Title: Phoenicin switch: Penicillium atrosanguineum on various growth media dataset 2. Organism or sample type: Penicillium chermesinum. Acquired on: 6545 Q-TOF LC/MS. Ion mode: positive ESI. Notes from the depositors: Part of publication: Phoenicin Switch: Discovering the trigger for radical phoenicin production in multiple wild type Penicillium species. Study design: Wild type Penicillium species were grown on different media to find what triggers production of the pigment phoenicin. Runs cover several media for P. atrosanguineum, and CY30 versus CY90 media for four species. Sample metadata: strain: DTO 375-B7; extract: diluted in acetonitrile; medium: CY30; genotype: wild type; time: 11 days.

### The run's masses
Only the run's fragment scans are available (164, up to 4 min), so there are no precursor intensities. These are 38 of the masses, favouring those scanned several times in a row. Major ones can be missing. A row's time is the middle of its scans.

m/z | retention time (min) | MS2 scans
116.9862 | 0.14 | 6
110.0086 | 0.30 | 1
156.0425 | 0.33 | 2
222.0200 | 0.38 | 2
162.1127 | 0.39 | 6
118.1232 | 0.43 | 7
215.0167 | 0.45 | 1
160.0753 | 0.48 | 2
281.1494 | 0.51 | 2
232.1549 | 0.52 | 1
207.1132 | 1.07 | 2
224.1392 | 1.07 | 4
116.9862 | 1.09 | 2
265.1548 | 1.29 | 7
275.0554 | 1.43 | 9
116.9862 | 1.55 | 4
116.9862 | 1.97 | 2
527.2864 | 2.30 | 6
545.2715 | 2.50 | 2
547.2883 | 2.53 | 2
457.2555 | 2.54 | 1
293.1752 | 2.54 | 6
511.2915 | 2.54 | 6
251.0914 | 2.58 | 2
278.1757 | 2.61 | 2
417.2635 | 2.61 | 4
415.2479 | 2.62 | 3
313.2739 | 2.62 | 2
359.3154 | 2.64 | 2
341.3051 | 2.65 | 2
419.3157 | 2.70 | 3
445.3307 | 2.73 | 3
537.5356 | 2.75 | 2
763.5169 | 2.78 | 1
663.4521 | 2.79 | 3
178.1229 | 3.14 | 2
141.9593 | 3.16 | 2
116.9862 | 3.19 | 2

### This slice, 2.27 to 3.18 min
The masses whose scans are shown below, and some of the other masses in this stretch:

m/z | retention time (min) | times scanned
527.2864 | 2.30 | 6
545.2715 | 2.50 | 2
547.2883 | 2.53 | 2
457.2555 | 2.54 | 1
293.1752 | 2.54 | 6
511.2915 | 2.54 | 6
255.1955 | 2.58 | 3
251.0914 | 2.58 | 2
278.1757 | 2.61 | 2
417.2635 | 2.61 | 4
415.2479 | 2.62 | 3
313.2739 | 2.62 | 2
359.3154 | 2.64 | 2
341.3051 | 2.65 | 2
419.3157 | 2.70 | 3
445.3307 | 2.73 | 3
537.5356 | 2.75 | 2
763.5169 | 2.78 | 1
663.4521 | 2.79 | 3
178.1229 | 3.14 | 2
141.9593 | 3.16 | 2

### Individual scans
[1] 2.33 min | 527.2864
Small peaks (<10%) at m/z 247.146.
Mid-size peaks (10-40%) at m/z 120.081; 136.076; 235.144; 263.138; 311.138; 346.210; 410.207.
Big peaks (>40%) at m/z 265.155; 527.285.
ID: Likely formula C28H38N4O6 ([M+H]+, ion C28H39N4O6+).
Ranked candidates for C28H38N4O6 [M+H]+:
  CC(C)C(N)C(=O)NC(Cc1ccc(O)cc1)C(=O)NC(Cc1ccccc1)C(=O)NC(C(=O)O)C(C)C (in silico): 0.18
  something else: 0.82
Peaks:
  120.081 C8H10N+
  136.076 C8H10NO+
  235.144 C13H19N2O2+
  263.138 C14H19N2O3+
  346.210 C19H28N3O3+ (C9H11NO3 lost)
  410.207 C23H28N3O4+ (C5H11NO2 lost)
  527.285 C28H39N4O6+ precursor

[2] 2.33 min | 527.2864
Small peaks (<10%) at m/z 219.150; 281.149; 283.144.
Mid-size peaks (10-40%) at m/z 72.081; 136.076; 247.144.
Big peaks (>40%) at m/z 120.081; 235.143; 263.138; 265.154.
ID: Likely formula C28H38N4O6 ([M+H]+, ion C28H39N4O6+).
Ranked candidates for C28H38N4O6 [M+H]+:
  CC(C)C(N)C(=O)NC(Cc1ccc(O)cc1)C(=O)NC(Cc1ccccc1)C(=O)NC(C(=O)O)C(C)C (in silico): 0.19
  something else: 0.81
Peaks:
  72.081 C4H10N+
  120.081 C8H10N+
  136.076 C8H10NO+
  219.150 C13H19N2O+
  235.143 C13H19N2O2+
  247.144 C14H19N2O2+
  263.138 C14H19N2O3+
  265.154 C14H21N2O3+
  281.149 C14H21N2O4+
  283.144 C17H19N2O2+

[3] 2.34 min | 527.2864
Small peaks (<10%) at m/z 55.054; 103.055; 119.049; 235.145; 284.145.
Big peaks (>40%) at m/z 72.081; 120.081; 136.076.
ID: Composition C28H39N4O6+; not identified further.
Peaks:
  72.081 C4H10N+
  120.081 C8H10N+
  136.076 C8H10NO+

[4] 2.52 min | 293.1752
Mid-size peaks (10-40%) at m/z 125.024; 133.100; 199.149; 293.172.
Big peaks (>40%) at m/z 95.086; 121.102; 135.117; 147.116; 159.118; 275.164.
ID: Composition C17H25O4+; not identified further.
Peaks:
  95.086 C7H11+ (C10H14O4 lost)
  121.102 C9H13+ (C8H12O4 lost)
  125.024 C6H5O3+ (C11H20O lost)
  133.100 C10H13+ (C7H12O4 lost)
  135.117 C10H15+ (C7H10O4 lost)
  147.116 C11H15+ (C6H10O4 lost)
  159.118 C12H15+ (C5H10O4 lost)
  199.149 C15H19+ (C2H6O4 lost)
  275.164 C17H23O3+ (H2O lost)
  293.172 C17H25O4+ precursor

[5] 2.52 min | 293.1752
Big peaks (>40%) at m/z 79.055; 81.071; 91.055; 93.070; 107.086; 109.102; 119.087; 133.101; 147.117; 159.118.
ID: Composition C17H25O4+; not identified further.
Peaks:
  79.055 C6H7+
  81.071 C6H9+
  91.055 C7H7+
  93.070 C7H9+
  107.086 C8H11+ (C9H14O4 lost)
  109.102 C8H13+ (C9H12O4 lost)
  119.087 C9H11+ (C8H14O4 lost)
  133.101 C10H13+ (C7H12O4 lost)
  147.117 C11H15+ (C6H10O4 lost)
  159.118 C12H15+ (C5H10O4 lost)

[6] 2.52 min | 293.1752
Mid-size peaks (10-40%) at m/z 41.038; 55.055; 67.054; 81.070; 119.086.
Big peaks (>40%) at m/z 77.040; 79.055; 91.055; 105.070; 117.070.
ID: Level 3: related to the [M+H]+ ion of 3-methylidene-4-[(E)-3-methyl-4-(4-methyl-5-oxooxolan-2-yl)but-2-enyl]oxolan-2-one, C=C1C(=O)OCC1CC=C(C)CC1CC(C)C(=O)O1, with +C2H4 (+28.0313 Da). (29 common, 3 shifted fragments) So [M+H]+ of C17H24O4. The scaffold is a hypothesis.
Peaks:
  41.038 C3H5+
  55.055 C4H7+
  67.054 C5H7+
  77.040 C6H5+
  79.055 C6H7+
  81.070 C6H9+
  91.055 C7H7+
  105.070 C8H9+ (C9H16O4 lost)
  117.070 C9H9+ (C8H16O4 lost)
  119.086 C9H11+ (C8H14O4 lost)

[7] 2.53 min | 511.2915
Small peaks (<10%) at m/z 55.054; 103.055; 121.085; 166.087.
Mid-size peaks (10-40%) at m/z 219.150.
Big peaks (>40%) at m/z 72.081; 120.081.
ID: Composition C28H39N4O5+; not identified further.
Peaks:
  55.054 C4H7+
  72.081 C4H10N+
  120.081 C8H10N+
  166.087 C9H12NO2+
  219.150 C13H19N2O+

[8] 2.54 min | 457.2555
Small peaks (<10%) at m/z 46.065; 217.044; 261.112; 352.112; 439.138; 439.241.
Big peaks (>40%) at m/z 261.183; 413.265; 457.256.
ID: Likely formula C25H38O6 ([M+Na]+, ion C25H38NaO6+).
Ranked candidates for C25H38O6 [M+Na]+:
  CC(C)=CCCC(C)(O)C(O)CCC(C)=CCC1(C)C(=O)C(C)=C(O)C(C(=O)O)=C1C (in silico): 0.07
  CC(=CCC1(C)C(=O)C(C)=C(O)C(C(=O)O)=C1C)CCC=C(C)CCC(O)C(C)(C)O (in silico): 0.07
  something else: 0.86
Peaks:
  217.044 C10H10NaO4+
  413.265 C24H38NaO4+ (CO2 lost)
  439.241 C25H36NaO5+ (H2O lost)
  457.256 C25H38NaO6+ precursor

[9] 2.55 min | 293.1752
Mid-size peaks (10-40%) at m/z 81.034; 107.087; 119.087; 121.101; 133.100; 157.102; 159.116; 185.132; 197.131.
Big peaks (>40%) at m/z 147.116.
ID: Composition C17H25O4+; not identified further.
Peaks:
  81.034 C5H5O+
  107.087 C8H11+ (C9H14O4 lost)
  121.101 C9H13+ (C8H12O4 lost)
  133.100 C10H13+ (C7H12O4 lost)
  147.116 C11H15+ (C6H10O4 lost)
  157.102 C12H13+ (C5H12O4 lost)
  159.116 C12H15+ (C5H10O4 lost)
  185.132 C14H17+ (C3H8O4 lost)
  197.131 C15H17+

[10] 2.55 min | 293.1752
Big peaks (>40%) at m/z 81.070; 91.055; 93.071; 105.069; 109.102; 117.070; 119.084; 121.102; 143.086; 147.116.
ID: Tentative composition C17H25O4+.
Ranked candidates for C17H24O4 [M+H]+:
  acetylvalerenolic acid, CC(=O)OC1CC(C)=C2C(C=C(C)C(=O)O)CCC(C)C21: 0.24
  C=C(C(=O)O)C1CC2=C(C)CCCC2(C)C(OC(C)=O)C1: 0.04
  C=C1CC=CC(CO)C(=O)CC2C1CC2(C)COC(C)=O: 0.03
  something else: 0.69
Peaks:
  81.070 C6H9+
  91.055 C7H7+
  93.071 C7H9+
  105.069 C8H9+ (C9H16O4 lost)
  109.102 C8H13+ (C9H12O4 lost)
  117.070 C9H9+ (C8H16O4 lost)
  119.084 C9H11+ (C8H14O4 lost)
  121.102 C9H13+ (C8H12O4 lost)
  143.086 C11H11+ (C6H14O4 lost)
  147.116 C11H15+ (C6H10O4 lost)

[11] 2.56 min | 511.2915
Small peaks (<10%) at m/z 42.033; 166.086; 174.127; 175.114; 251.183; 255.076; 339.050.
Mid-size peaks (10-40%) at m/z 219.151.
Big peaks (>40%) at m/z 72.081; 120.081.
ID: Likely formula C28H38N4O5 ([M+H]+, ion C28H39N4O5+).
Peaks:
  42.033 C2H4N+
  72.081 C4H10N+
  120.081 C8H10N+
  174.127 C12H16N+
  219.151 C13H19N2O+
  255.076 C14H11N2O3+

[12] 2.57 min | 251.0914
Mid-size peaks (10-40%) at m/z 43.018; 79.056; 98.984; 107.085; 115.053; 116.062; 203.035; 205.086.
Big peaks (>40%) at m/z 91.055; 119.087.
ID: Citrinin, CC1=C2C(=COC(C)C2C)C(O)=C(C(=O)O)C1=O; C13H14O5, [M+H]+. No standard was run.
Ranked candidates for C13H14O5 [M+H]+:
  Citrinin, CC1=C2C(=COC(C)C2C)C(O)=C(C(=O)O)C1=O: 0.93
  something else: 0.07
Peaks:
  43.018 C2H3O+
  79.056 C6H7+ (C7H8O5 lost)
  91.055 C7H7+ (C6H8O5 lost)
  107.085 C8H11+ (C5H4O5 lost)
  115.053 C9H7+ (C4H8O5 lost)
  119.087 C9H11+ (C4H4O5 lost)
  203.035 C11H7O4+
  205.086 C12H13O3+ (CH2O2 lost)

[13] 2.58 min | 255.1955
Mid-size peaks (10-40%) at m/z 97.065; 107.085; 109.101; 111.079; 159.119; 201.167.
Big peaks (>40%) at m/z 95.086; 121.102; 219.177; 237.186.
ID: Likely formula C15H26O3 ([M+H]+, ion C15H27O3+).
Ranked candidates for C15H26O3 [M+H]+:
  oxacyclohexadecane-2,11-dione, O=C1CCCCCCCCC(=O)OCCCCC1: 0.08
  Oxacyclohexadecane-2,13-dione, O=C1CCCCCCCCCCC(=O)OCCC1: 0.05
  something else: 0.87
Peaks:
  95.086 C7H11+ (C8H16O3 lost)
  97.065 C6H9O+ (C9H18O2 lost)
  107.085 C8H11+ (C7H16O3 lost)
  109.101 C8H13+ (C7H14O3 lost)
  111.079 C7H11O+ (C8H16O2 lost)
  121.102 C9H13+ (C6H14O3 lost)
  237.186 C15H25O2+ (H2O lost)

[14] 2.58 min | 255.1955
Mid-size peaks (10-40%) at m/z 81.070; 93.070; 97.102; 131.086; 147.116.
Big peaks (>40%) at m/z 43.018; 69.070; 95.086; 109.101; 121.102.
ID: Likely formula C15H26O3 ([M+H]+, ion C15H27O3+).
Peaks:
  43.018 C2H3O+
  69.070 C5H9+ (C10H18O3 lost)
  81.070 C6H9+ (C9H18O3 lost)
  93.070 C7H9+ (C8H18O3 lost)
  95.086 C7H11+ (C8H16O3 lost)
  97.102 C7H13+ (C8H14O3 lost)
  109.101 C8H13+ (C7H14O3 lost)
  121.102 C9H13+ (C6H14O3 lost)
  131.086 C10H11+

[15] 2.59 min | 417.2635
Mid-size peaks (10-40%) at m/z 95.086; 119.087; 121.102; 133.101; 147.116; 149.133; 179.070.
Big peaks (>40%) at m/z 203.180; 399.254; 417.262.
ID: Composition C25H37O5+; not identified further.
Peaks:
  95.086 C7H11+
  119.087 C9H11+
  121.102 C9H13+
  133.101 C10H13+
  147.116 C11H15+
  149.133 C11H17+
  179.070 C10H11O3+
  203.180 C15H23+
  399.254 C25H35O4+ (H2O lost)
  417.262 C25H37O5+ precursor

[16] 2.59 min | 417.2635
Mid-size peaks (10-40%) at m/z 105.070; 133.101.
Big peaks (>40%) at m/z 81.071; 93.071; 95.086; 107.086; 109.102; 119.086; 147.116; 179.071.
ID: Tentative composition C25H37O5+.
Ranked candidates for C25H36O5 [M+H]+:
  CC(=CCC1(C)C(=O)C(C)=C(O)C(C(=O)O)=C1C)CCC=C(C)CCC1OC1(C)C: 0.09
  CC1=C2OC3(CC2(C)C(C)=C(C(=O)O)C1=O)C(C)CCC1C(C)(C)C(O)CCC13C: 0.06
  COC(=O)C1=C(C)C2(C)CC3C(C)(CCC4C(C)(C)C(O)CCC43C)C(C1=O)C2=O: 0.04
  something else: 0.81
Peaks:
  81.071 C6H9+
  93.071 C7H9+
  95.086 C7H11+
  105.070 C8H9+
  107.086 C8H11+
  109.102 C8H13+
  119.086 C9H11+
  133.101 C10H13+
  147.116 C11H15+
  179.071 C10H11O3+

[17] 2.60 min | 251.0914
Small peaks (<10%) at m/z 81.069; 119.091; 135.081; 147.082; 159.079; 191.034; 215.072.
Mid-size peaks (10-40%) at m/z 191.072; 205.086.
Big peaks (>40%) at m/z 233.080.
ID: Citrinin, CC1=C2C(=COC(C)C2C)C(=O)C(C(=O)O)=C1O; C13H14O5, [M+H]+. No standard was run.
Ranked candidates for C13H14O5 [M+H]+:
  Citrinin, CC1=C2C(=COC(C)C2C)C(=O)C(C(=O)O)=C1O: 0.95
  something else: 0.05
Peaks:
  135.081 C9H11O+ (C4H4O4 lost)
  191.072 C11H11O3+ (C2H4O2 lost)
  205.086 C12H13O3+ (CH2O2 lost)
  215.072 C13H11O3+ (2 H2O lost)
  233.080 C13H13O4+ (H2O lost)

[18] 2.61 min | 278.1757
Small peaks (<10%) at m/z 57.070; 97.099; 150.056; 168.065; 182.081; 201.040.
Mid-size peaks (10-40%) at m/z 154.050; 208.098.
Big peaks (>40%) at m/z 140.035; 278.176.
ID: Level 3: C16H23NO3 | [M+H]+ | 2-hydroxy-6,6a,8,10-tetramethyl-6,7,8,9,10,10a-hexahydroisochromeno[4,3-c]pyridin-1-one or isomer | CC1CC(C)C2c3c(ccn(O)c3=O)OC(C)C2(C)C1.
Peaks:
  140.035 C6H6NO3+ (C10H18 lost)
  150.056 C8H8NO2+ (C8H16O lost)
  154.050 C7H8NO3+ (C9H16 lost)
  168.065 C8H10NO3+ (C8H14 lost)
  182.081 C9H12NO3+ (C7H12 lost)
  208.098 C11H14NO3+ (C5H10 lost)
  278.176 C16H24NO3+ precursor

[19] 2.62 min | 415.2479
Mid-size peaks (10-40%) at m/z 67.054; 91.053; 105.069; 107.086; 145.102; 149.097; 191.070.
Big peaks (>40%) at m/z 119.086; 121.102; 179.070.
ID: Likely formula C25H34O5 ([M+H]+, ion C25H35O5+).
Ranked candidates for C25H34O5 [M+H]+:
  CC1=C2OC3(CC2(C)C(C)=C(C(=O)O)C1=O)C(C)CCC1C(C)(C)C(=O)CCC13C: 0.21
  something else: 0.79
Peaks:
  67.054 C5H7+
  91.053 C7H7+
  105.069 C8H9+
  107.086 C8H11+
  119.086 C9H11+
  121.102 C9H13+
  145.102 C11H13+
  149.097 C10H13O+
  179.070 C10H11O3+
  191.070 C11H11O3+

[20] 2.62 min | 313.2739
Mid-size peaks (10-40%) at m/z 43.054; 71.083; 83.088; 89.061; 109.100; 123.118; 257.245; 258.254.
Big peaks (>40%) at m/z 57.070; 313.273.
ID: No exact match. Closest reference: MG 14:0 ([M+H-H2O]+ 285.2424), shifted by +28.0313 (+C2H4). (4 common, 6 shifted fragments) Ion formula C19H37O3+. The scaffold is a hypothesis.
Peaks:
  57.070 C4H9+
  109.100 C8H13+
  123.118 C9H15+ (C10H22O3 lost)
  257.245 C16H33O2+ (C3H4O lost)
  313.273 C19H37O3+ precursor

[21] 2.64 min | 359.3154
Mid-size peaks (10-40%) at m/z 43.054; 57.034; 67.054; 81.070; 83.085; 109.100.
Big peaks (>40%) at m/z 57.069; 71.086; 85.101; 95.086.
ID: [M+H]+ of MG 18:0, C21H42O4; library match, given at the level the spectrum supports.
Peaks:
  57.034 C3H5O+
  57.069 C4H9+
  67.054 C5H7+
  71.086 C5H11+
  81.070 C6H9+
  83.085 C6H11+
  85.101 C6H13+
  95.086 C7H11+
  109.100 C8H13+

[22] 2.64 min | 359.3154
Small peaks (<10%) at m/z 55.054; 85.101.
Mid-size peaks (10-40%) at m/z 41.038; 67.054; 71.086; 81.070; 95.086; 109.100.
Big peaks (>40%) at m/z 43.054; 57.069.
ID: Likely formula C21H42O4 ([M+H]+, ion C21H43O4+).
Peaks:
  41.038 C3H5+
  43.054 C3H7+
  55.054 C4H7+
  57.069 C4H9+
  67.054 C5H7+
  71.086 C5H11+
  81.070 C6H9+
  85.101 C6H13+
  95.086 C7H11+
  109.100 C8H13+

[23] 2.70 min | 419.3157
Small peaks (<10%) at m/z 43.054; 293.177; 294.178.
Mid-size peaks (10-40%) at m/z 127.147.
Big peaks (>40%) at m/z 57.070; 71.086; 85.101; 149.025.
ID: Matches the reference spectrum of Bis(3,5,5-trimethylhexyl) phthalate. Formula C26H42O4, ion [M+H]+, structure CC(CCOC(=O)c1ccccc1C(=O)OCCC(C)CC(C)(C)C)CC(C)(C)C. Ambiguous: Diisononyl phthalate (CC(C)CCCCCCOC(=O)c1ccccc1C(=O)OCCCCCCC(C)C) fits too.
Peaks:
  43.054 C3H7+
  57.070 C4H9+
  71.086 C5H11+
  85.101 C6H13+
  127.147 C9H19+
  149.025 C8H5O3+

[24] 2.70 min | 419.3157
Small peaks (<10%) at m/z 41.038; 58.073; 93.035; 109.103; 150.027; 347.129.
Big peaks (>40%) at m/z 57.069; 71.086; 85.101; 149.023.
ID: [M+H]+ of Diisononyl phthalate (C26H42O4); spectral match. CC(C)CCCCCCOC(=O)c1ccccc1C(=O)OCCCCCCC(C)C No standard was run, so an isomer is possible.
Peaks:
  57.069 C4H9+
  71.086 C5H11+
  85.101 C6H13+
  149.023 C8H5O3+

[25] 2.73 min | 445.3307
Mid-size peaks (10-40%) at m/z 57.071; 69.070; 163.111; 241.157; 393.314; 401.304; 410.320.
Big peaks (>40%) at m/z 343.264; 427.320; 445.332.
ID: Composition C28H45O4+; not identified further.
Peaks:
  57.071 C4H9+
  69.070 C5H9+
  163.111 C11H15O+
  241.157 C17H21O+
  343.264 C23H35O2+ (C5H10O2 lost)
  401.304 C26H41O3+ (C2H4O lost)
  427.320 C28H43O3+ (H2O lost)
  445.332 C28H45O4+ precursor

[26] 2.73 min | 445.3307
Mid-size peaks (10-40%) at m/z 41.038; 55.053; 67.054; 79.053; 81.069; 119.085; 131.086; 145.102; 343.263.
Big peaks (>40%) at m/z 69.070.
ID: Tentative composition C28H45O4+.
Peaks:
  41.038 C3H5+
  55.053 C4H7+
  67.054 C5H7+
  69.070 C5H9+
  79.053 C6H7+
  81.069 C6H9+
  119.085 C9H11+
  131.086 C10H11+
  145.102 C11H13+
  343.263 C23H35O2+ (C5H10O2 lost)

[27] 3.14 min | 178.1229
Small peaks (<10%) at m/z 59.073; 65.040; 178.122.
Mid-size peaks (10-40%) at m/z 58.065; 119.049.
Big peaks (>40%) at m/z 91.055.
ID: Likely formula C11H15NO ([M+H]+, ion C11H16NO+).
Ranked candidates for C11H16NO [M]+:
  [(E)-2-(4-hydroxyphenyl)ethenyl]-trimethylazanium, C[N+](C)(C)C=Cc1ccc(O)cc1: 0.12
  trimethyl(phenacyl)azanium, C[N+](C)(C)CC(=O)c1ccccc1: 0.04
  something else: 0.84
Peaks:
  58.065 C3H8N+ (C8H8O lost)
  91.055 C7H7+ (C4H9NO lost)
  119.049 C8H7O+ (C3H9N lost)
  178.122 C11H16NO+ precursor

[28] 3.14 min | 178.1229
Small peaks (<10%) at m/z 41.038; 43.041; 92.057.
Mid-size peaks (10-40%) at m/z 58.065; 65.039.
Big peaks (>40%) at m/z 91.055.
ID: Likely formula C11H15NO ([M+H]+, ion C11H16NO+). Class: Benzene and substituted derivatives.
Ranked candidates:
  acetyl-benzyl-dimethylazanium, CC(=O)[N+](C)(C)Cc1ccccc1 as [M]+: 0.11
  N-benzylbutanamide, CCCC(=O)NCc1ccccc1 as [M+H]+: 0.06
  4-benzylmorpholine, c1ccc(CN2CCOCC2)cc1 as [M+H]+: 0.06
  something else: 0.77
Peaks:
  41.038 C3H5+ (C8H11NO lost)
  58.065 C3H8N+ (C8H8O lost)
  65.039 C5H5+ (C6H11NO lost)
  91.055 C7H7+ (C4H9NO lost)

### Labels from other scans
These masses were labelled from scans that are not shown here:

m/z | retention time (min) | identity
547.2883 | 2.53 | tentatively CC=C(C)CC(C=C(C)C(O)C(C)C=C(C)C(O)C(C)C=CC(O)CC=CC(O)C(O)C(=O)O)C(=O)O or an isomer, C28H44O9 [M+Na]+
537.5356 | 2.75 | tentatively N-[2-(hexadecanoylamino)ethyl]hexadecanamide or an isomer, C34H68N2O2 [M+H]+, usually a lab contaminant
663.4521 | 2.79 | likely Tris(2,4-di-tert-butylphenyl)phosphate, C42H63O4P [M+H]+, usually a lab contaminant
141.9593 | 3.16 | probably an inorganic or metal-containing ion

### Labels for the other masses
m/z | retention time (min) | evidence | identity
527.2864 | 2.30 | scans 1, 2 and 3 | probably C28H38N4O6 [M+H]+
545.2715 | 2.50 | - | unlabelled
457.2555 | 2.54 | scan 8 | probably C25H38O6 [M+Na]+
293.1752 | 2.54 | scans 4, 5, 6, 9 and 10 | probably C17H24O4 [M+H]+
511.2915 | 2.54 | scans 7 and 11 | probably C28H38N4O5 [M+H]+
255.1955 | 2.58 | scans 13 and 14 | probably C15H26O3 [M+H]+
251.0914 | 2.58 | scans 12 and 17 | Citrinin, C13H14O5 [M+H]+
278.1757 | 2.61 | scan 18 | tentatively 2-hydroxy-6,6a,8,10-tetramethyl-6,7,8,9,10,10a-hexahydroisochromeno[4,3-c]pyridin-1-one or an isomer, C16H23NO3 [M+H]+
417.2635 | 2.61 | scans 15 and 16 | C25H37O5+
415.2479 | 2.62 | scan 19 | probably C25H34O5 [M+H]+
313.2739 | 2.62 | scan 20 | C19H37O3+
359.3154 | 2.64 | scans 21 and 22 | putatively MG 18:0, C21H42O4 [M+H]+
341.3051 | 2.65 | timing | probably [M+H-H2O]+ of the molecule that gives 359.3154 (putatively MG 18:0)
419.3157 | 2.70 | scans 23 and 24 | putatively Bis(3,5,5-trimethylhexyl) phthalate or an isomer, C26H42O4 [M+H]+, usually a lab contaminant
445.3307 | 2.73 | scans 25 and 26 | C28H45O4+
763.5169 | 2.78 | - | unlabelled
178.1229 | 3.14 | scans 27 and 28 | probably C11H15NO [M+H]+

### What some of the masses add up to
- At 2.64 min, 2 masses probably come from one molecule, putatively MG 18:0 (C21H42O4): 359.3154 [M+H]+ and 341.3051 [M+H-H2O]+.